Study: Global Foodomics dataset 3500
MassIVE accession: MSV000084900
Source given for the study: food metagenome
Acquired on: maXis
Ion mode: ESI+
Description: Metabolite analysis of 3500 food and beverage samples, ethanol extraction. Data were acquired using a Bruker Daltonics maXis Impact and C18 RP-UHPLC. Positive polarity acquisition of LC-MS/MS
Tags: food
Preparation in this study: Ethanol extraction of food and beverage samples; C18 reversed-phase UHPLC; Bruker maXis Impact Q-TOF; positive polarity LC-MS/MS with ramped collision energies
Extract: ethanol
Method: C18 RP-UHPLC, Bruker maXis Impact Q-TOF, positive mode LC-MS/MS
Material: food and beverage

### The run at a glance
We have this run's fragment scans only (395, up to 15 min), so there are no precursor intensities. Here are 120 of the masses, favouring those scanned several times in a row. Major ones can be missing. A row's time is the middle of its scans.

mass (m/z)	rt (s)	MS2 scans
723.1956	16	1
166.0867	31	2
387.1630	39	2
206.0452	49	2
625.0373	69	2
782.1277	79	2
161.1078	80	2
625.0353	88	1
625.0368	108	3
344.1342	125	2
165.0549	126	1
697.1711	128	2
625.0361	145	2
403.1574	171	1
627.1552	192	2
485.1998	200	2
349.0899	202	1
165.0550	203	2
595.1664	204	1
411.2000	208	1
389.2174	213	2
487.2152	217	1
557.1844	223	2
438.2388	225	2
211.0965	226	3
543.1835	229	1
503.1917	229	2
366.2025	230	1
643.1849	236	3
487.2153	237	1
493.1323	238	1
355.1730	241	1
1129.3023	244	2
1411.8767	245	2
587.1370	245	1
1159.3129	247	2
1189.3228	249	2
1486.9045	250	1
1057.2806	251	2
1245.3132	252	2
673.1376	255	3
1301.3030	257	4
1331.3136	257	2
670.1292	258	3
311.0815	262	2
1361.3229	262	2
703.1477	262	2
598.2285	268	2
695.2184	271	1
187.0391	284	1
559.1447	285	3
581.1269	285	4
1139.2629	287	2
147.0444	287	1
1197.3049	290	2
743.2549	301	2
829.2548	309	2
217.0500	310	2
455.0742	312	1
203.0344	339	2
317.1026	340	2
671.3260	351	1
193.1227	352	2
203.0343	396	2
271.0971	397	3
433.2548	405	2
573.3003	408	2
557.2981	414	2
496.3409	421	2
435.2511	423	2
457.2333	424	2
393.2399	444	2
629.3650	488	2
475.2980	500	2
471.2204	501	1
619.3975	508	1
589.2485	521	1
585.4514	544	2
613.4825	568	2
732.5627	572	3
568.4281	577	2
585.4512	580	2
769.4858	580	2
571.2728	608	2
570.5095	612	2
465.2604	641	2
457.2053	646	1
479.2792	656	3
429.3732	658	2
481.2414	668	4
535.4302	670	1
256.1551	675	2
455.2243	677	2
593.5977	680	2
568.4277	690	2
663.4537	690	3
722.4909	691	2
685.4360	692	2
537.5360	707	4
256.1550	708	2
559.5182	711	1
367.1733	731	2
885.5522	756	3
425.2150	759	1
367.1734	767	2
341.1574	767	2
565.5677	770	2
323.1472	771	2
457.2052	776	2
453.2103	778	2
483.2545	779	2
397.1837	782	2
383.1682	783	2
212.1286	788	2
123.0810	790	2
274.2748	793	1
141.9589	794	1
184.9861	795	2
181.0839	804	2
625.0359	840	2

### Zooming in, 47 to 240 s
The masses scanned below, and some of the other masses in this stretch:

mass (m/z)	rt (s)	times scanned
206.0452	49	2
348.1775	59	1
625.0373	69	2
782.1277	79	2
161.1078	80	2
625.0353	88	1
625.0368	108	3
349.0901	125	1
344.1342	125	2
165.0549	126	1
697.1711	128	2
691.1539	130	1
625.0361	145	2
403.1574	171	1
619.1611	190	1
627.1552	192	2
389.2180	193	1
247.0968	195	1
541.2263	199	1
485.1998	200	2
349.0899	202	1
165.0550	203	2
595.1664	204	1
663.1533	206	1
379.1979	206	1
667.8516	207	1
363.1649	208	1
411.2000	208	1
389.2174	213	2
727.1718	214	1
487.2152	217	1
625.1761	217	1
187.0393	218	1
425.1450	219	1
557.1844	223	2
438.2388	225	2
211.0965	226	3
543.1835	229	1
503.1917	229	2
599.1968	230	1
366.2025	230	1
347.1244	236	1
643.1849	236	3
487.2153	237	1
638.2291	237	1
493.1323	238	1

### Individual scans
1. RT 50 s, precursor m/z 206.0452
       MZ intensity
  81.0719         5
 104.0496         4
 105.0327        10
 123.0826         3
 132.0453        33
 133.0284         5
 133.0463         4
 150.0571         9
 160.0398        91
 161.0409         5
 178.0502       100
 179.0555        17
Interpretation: Putatively xanthurenic acid (C10H7NO4, [M+H]+): O=C(O)c1cc(O)c2cccc(O)c2n1. (Quinolines and derivatives).
Peaks: 104.0496: C7H6N+; 132.0453: C8H6NO+; 160.0398: C9H6NO2+; 178.0502: C9H8NO3+

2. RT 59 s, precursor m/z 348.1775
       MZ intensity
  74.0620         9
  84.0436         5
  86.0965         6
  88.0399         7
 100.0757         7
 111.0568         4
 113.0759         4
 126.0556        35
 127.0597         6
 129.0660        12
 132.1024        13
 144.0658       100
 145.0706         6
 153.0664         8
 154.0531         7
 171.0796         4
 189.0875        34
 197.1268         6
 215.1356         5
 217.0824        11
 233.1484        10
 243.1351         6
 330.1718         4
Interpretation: Likely formula C14H25N3O7 ([M+H]+, ion C14H26N3O7+).
Peaks: 84.0436: C4H6NO+; 86.0965: C5H12N+; 88.0399: C3H6NO2+; 100.0757: C5H10NO+; 126.0556: C6H8NO2+; 129.0660: C5H9N2O2+; 132.1024: C6H14NO2+; 144.0658: C6H10NO3+; 153.0664: C7H9N2O2+; 189.0875: C7H13N2O4+; 217.0824: C8H13N2O5+; 243.1351: C11H19N2O4+
Candidates for C14H25N3O7 [M+H]+, with the chance of each: Asp-Thr-Leu, CC(C)CC(NC(=O)C(NC(=O)C(N)CC(=O)O)C(C)O)C(=O)O (0.10); Asp-Thr-Ile, CCC(C)C(NC(=O)C(NC(=O)C(N)CC(=O)O)C(C)O)C(=O)O (0.08); other (0.82)

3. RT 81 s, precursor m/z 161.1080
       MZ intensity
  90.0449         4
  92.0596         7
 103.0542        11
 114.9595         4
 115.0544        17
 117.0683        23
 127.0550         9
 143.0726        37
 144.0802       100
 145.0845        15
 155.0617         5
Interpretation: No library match. Formula candidates: C10H13N2+ 0.84. The first would be C10H12N2 as [M+H]+. Under C10H13N2+: assigned ions: 144.0802 C10H10N+, 115.0544 C9H7+, 103.0542 C8H7+.

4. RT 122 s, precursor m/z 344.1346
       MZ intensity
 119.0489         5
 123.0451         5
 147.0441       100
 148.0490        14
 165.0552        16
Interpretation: Tentatively Coumaroyl Hexoside, O=C(C=Cc1ccc(O)cc1)OC1OC(CO)C(O)C(O)C1O or a related isomer (C15H18O8, [M+NH4]+). Class: Cinnamic acids and derivatives.
Peaks: 119.0489: C8H7O+; 123.0451: C7H7O2+; 147.0441: C9H7O2+; 165.0552: C9H9O3+

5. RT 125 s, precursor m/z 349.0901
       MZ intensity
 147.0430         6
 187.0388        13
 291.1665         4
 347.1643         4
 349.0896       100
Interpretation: Elutes with scan 4, and together they fit one molecule, C15H18O8, as [M+NH4]+ there and [M+Na]+ here. Likely Coumaroyl Hexoside, O=C(C=Cc1ccc(O)cc1)OC1OC(CO)C(O)C(O)C1O or a close isomer (C15H18O8, [M+Na]+).

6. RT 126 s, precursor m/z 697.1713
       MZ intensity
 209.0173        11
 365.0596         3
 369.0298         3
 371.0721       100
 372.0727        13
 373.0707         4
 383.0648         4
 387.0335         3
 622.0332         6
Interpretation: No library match. Formula candidates: C22H38N2O21P+ 0.09.

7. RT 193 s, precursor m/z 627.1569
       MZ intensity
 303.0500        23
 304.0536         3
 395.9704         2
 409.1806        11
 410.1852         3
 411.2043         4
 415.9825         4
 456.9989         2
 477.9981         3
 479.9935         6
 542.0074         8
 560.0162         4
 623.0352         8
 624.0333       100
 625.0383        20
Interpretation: Best ion formula, uncertain: C27H31O17+. Much of the strong signal is not assigned to this ion.

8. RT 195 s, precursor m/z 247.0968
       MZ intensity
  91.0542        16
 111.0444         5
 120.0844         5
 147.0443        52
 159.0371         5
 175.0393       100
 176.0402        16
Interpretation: Likely formula C14H14O4 ([M+H]+, ion C14H15O4+). Class: Coumarins and derivatives.
Peaks: 91.0542: C7H7+; 111.0444: C6H7O2+; 147.0443: C9H7O2+; 175.0393: C10H7O3+
Candidates for C14H14O4 [M+H]+, with the chance of each: CC1(C)Oc2ccc3ccc(=O)oc3c2CC1O (0.08); CC1(CO)CCc2c(ccc3ccc(=O)oc23)O1 (0.05); other (0.87)

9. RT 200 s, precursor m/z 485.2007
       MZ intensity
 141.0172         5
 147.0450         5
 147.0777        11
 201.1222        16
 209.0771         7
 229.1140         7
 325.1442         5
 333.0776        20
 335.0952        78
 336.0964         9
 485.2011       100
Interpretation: Best ion formula, uncertain: C22H30N4NaO7+. Another ion of the same compound would help confirm this.

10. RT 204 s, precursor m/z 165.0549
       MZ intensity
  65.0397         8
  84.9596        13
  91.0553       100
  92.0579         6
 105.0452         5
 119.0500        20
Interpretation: Ion formula C9H9O3+; adduct and structure open. Class: Cinnamic acids and derivatives. A better scan would help confirm this.
Peaks: 65.0397: C5H5+; 91.0553: C7H7+; 119.0500: C8H7O+

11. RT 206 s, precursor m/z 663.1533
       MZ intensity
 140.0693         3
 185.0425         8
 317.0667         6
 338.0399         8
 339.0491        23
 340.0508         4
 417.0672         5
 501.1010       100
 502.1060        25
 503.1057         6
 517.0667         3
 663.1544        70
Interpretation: [M+Na]+ of C28H32O17: Isorhamnetin-3,7-di-O-glucoside, COc1cc(-c2oc3cc(OC4OC(CO)C(O)C(O)C4O)cc(O)c3c(=O)c2OC2OC(CO)C(O)C(O)C2O)ccc1O, or an isomer much like it. Class: Flavonoids.
Peaks: 185.0425: C6H10NaO5+; 317.0667: C16H13O7+; 339.0491: C16H12NaO7+; 417.0672: C16H17O13+; 501.1010: C22H22NaO12+; 663.1544: C28H32NaO17+ (precursor)
Candidates for C28H32O17 [M+Na]+, with the chance of each: Isorhamnetin-3,7-di-O-glucoside, COc1cc(-c2oc3cc(OC4OC(CO)C(O)C(O)C4O)cc(O)c3c(=O)c2OC2OC(CO)C(O)C(O)C2O)ccc1O (0.11); COc1ccc(-c2cc(=O)c3c(O)c(OC4OC(CO)C(O)C(O)C4O)c(O)c(OC4OC(CO)C(O)C(O)C4O)c3o2)cc1 (0.05); COc1cc(-c2oc3cc(O)cc(O)c3c(=O)c2OC2OC(CO)C(O)C(O)C2O)ccc1OC1OC(CO)C(O)C(O)C1O (0.04); other (0.80)

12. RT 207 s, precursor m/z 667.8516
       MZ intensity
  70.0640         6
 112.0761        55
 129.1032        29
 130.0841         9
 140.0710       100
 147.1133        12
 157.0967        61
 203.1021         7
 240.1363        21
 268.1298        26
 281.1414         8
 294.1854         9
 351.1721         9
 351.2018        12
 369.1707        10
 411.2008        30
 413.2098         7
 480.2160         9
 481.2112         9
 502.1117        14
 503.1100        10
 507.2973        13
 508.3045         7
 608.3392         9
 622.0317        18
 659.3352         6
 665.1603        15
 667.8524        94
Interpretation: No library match. Formula: undetermined. By mass alone: 147.1133 C6H15N2O2+, 140.0710 C7H10NO2+, 112.0761 C6H10NO+.

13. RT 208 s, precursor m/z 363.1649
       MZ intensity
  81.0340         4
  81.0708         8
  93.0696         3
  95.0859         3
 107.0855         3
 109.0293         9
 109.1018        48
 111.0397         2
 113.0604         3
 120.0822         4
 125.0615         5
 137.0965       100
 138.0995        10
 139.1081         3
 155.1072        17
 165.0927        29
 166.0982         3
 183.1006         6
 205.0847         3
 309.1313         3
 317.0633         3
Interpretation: Ion formula C16H27O9+; adduct and structure open.
Peaks: 81.0708: C6H9+; 109.0293: C6H5O2+; 109.1018: C8H13+; 137.0965: C9H13O+; 155.1072: C9H15O2+

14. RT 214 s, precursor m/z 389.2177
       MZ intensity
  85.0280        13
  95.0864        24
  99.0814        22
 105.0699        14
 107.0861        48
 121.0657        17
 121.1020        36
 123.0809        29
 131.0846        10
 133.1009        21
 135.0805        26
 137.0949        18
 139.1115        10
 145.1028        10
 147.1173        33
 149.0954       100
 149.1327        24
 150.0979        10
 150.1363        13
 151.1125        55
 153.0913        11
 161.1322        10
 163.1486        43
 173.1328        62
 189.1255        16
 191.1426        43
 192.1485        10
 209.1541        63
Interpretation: Likely formula C19H32O8 ([M+H]+, ion C19H33O8+). Class: Fatty Acyls.
Peaks: 85.0280: C4H5O2+; 95.0864: C7H11+; 99.0814: C6H11O+; 105.0699: C8H9+; 107.0861: C8H11+; 121.0657: C8H9O+; 121.1020: C9H13+; 123.0809: C8H11O+; 133.1009: C10H13+; 135.0805: C9H11O+; 139.1115: C9H15O+; 147.1173: C11H15+; 149.1327: C11H17+; 151.1125: C10H15O+; 153.0913: C9H13O2+; 161.1322: C12H17+; 163.1486: C12H19+; 173.1328: C13H17+; 191.1426: C13H19O+; 209.1541: C13H21O2+

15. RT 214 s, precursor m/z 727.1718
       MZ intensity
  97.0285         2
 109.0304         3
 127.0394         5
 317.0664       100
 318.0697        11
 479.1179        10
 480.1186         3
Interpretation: Likely formula C31H34O20 ([M+H]+, ion C31H35O20+). Class: Flavonoids.
Peaks: 127.0394: C6H7O3+; 317.0664: C16H13O7+; 479.1179: C22H23O12+

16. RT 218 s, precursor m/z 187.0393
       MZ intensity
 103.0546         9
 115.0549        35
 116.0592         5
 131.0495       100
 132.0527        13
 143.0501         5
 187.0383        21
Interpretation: Ion formula C11H7O3+; adduct and structure open. Class: Coumarins and derivatives.
Peaks: 103.0546: C8H7+; 115.0549: C9H7+; 131.0495: C9H7O+; 143.0501: C10H7O+; 187.0383: C11H7O3+ (precursor)

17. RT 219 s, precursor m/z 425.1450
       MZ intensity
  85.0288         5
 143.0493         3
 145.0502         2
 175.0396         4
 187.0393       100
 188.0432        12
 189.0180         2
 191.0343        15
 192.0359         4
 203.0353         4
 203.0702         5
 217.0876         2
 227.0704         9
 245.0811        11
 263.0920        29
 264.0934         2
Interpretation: Likely formula C20H24O10 ([M+H]+, ion C20H25O10+). Class: Coumarins and derivatives.
Peaks: 85.0288: C4H5O2+; 187.0393: C11H7O3+; 191.0343: C10H7O4+; 203.0353: C11H7O4+; 203.0702: C12H11O3+; 227.0704: C14H11O3+; 245.0811: C14H13O4+; 263.0920: C14H15O5+
Candidates for C20H24O10 [M+H]+, with the chance of each: Apterin, CC(C)(OC1OC(CO)C(O)C(O)C1O)C1Oc2ccc3ccc(=O)oc3c2C1O (0.21); Smyrindioloside, CC(C)(OC1OC(CO)C(O)C(O)C1O)C1Oc2cc3oc(=O)ccc3cc2C1O (0.16); CC(C)(O)C1Oc2cc3oc(=O)ccc3cc2C1OC1OC(CO)C(O)C(O)C1O (0.15); CC(C)(O)C1Oc2ccc3ccc(=O)oc3c2C1OC1OC(CO)C(O)C(O)C1O (in silico) (0.03); other (0.45)

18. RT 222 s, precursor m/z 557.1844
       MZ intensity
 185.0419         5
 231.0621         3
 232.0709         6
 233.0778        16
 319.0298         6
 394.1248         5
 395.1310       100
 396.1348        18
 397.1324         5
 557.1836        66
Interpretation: Likely formula C23H34O14 ([M+Na]+, ion C23H34NaO14+). Class: Organooxygen compounds.
Peaks: 185.0419: C6H10NaO5+; 319.0298: C11H11O11+; 395.1310: C17H24NaO9+; 397.1324: C13H26NaO12+; 557.1836: C23H34NaO14+ (precursor)

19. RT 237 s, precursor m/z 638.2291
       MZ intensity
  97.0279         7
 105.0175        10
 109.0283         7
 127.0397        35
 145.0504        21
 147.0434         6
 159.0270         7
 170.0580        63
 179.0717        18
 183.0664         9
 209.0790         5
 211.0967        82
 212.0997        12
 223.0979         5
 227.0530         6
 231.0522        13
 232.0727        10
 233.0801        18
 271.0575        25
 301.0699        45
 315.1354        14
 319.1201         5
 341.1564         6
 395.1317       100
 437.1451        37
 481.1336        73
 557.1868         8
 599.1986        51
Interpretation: Ion formula C26H40NO17+; adduct and structure open. Another ion of the same compound would help confirm this.

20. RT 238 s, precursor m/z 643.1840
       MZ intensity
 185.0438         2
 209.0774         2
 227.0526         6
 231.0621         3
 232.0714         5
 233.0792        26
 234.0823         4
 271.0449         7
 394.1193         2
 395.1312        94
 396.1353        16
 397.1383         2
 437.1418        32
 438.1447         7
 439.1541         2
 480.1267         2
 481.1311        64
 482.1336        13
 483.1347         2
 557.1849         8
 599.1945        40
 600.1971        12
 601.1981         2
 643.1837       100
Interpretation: Likely formula C26H36O17 ([M+Na]+, ion C26H36NaO17+).
Peaks: 227.0526: C8H12NaO6+; 233.0792: C11H14NaO4+; 271.0449: C11H11O8+; 395.1312: C17H24NaO9+; 437.1418: C19H26NaO10+; 481.1311: C20H26NaO12+; 557.1849: C23H34NaO14+; 599.1945: C25H36NaO15+; 643.1837: C26H36NaO17+ (precursor)

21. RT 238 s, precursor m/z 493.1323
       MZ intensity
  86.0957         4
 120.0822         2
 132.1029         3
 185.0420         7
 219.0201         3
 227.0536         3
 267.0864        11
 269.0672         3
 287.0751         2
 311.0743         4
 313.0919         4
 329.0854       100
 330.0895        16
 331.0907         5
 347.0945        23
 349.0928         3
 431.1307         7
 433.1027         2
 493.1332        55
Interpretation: Likely formula C21H26O12 ([M+Na]+, ion C21H26NaO12+).
Peaks: 185.0420: C6H10NaO5+; 267.0864: C13H15O6+; 313.0919: C14H17O8+; 329.0854: C12H18NaO9+; 347.0945: C12H20NaO10+; 431.1307: C20H24NaO9+; 493.1332: C21H26NaO12+ (precursor)
Candidates for C21H26O12 [M+Na]+, with the chance of each: CC(O)(CC(=O)O)CC(=O)OCC1OC(OC(=O)C=Cc2ccc(O)cc2)C(O)C(O)C1O (in silico) (0.07); CC(O)(CC(=O)O)CC(=O)OCC1OC(Oc2ccc(C=CC(=O)O)cc2)C(O)C(O)C1O (in silico) (0.04); other (0.89)

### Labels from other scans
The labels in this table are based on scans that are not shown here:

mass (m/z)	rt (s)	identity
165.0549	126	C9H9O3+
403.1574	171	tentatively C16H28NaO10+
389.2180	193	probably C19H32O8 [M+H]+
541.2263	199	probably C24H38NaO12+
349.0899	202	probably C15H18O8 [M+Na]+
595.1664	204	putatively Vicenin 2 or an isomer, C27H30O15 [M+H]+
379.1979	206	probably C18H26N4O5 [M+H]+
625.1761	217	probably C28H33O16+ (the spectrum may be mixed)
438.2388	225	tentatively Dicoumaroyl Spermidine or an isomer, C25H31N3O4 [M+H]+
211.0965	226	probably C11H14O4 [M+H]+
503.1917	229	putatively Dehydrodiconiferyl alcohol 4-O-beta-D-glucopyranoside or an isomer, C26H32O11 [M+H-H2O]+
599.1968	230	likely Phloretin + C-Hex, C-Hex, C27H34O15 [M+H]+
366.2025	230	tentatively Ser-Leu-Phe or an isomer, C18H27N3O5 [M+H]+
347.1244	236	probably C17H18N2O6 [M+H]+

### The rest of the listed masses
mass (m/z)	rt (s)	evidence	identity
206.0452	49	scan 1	putatively xanthurenic acid, C10H7NO4 [M+H]+
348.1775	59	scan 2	probably C14H25N3O7 [M+H]+
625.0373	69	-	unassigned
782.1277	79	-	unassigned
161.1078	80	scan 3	unassigned
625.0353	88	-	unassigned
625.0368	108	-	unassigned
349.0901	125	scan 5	likely Coumaroyl Hexoside or an isomer, C15H18O8 [M+Na]+
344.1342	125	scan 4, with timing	probably [M+NH4]+ of the molecule that gives 349.0901 (likely Coumaroyl Hexoside or an isomer)
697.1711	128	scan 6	unassigned
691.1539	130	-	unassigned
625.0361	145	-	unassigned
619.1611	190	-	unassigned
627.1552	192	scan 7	tentatively C27H31O17+ (the spectrum may be mixed)
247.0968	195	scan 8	probably C14H14O4 [M+H]+
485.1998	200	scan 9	tentatively C22H30N4NaO7+
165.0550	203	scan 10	probably C9H9O3+
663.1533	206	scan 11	Isorhamnetin-3,7-di-O-glucoside or an isomer, C28H32O17 [M+Na]+
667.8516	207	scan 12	unassigned
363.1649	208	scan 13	C16H27O9+
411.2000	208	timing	probably [M+Na]+ of the molecule that gives 389.2174 (C19H32O8)
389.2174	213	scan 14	probably C19H32O8 [M+H]+
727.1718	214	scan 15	probably C31H34O20 [M+H]+
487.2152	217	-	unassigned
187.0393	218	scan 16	C11H7O3+
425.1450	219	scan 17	probably C20H24O10 [M+H]+
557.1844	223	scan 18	probably C23H34O14 [M+Na]+
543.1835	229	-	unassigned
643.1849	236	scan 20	probably C26H36O17 [M+Na]+
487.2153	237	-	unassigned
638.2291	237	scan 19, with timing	probably [M+NH4]+ of the molecule that gives 643.1849 (C26H36O17)
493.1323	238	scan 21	probably C21H26O12 [M+Na]+

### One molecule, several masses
- At 125 s, 2 masses probably come from one molecule, likely Coumaroyl Hexoside or an isomer (C15H18O8): 349.0901 [M+Na]+ and 344.1342 [M+NH4]+.
- At 213 s, 2 masses probably come from one molecule, C19H32O8: 389.2174 [M+H]+ and 411.2000 [M+Na]+.
- At 236 s, 2 masses probably come from one molecule, C26H36O17: 643.1849 [M+Na]+ and 638.2291 [M+NH4]+.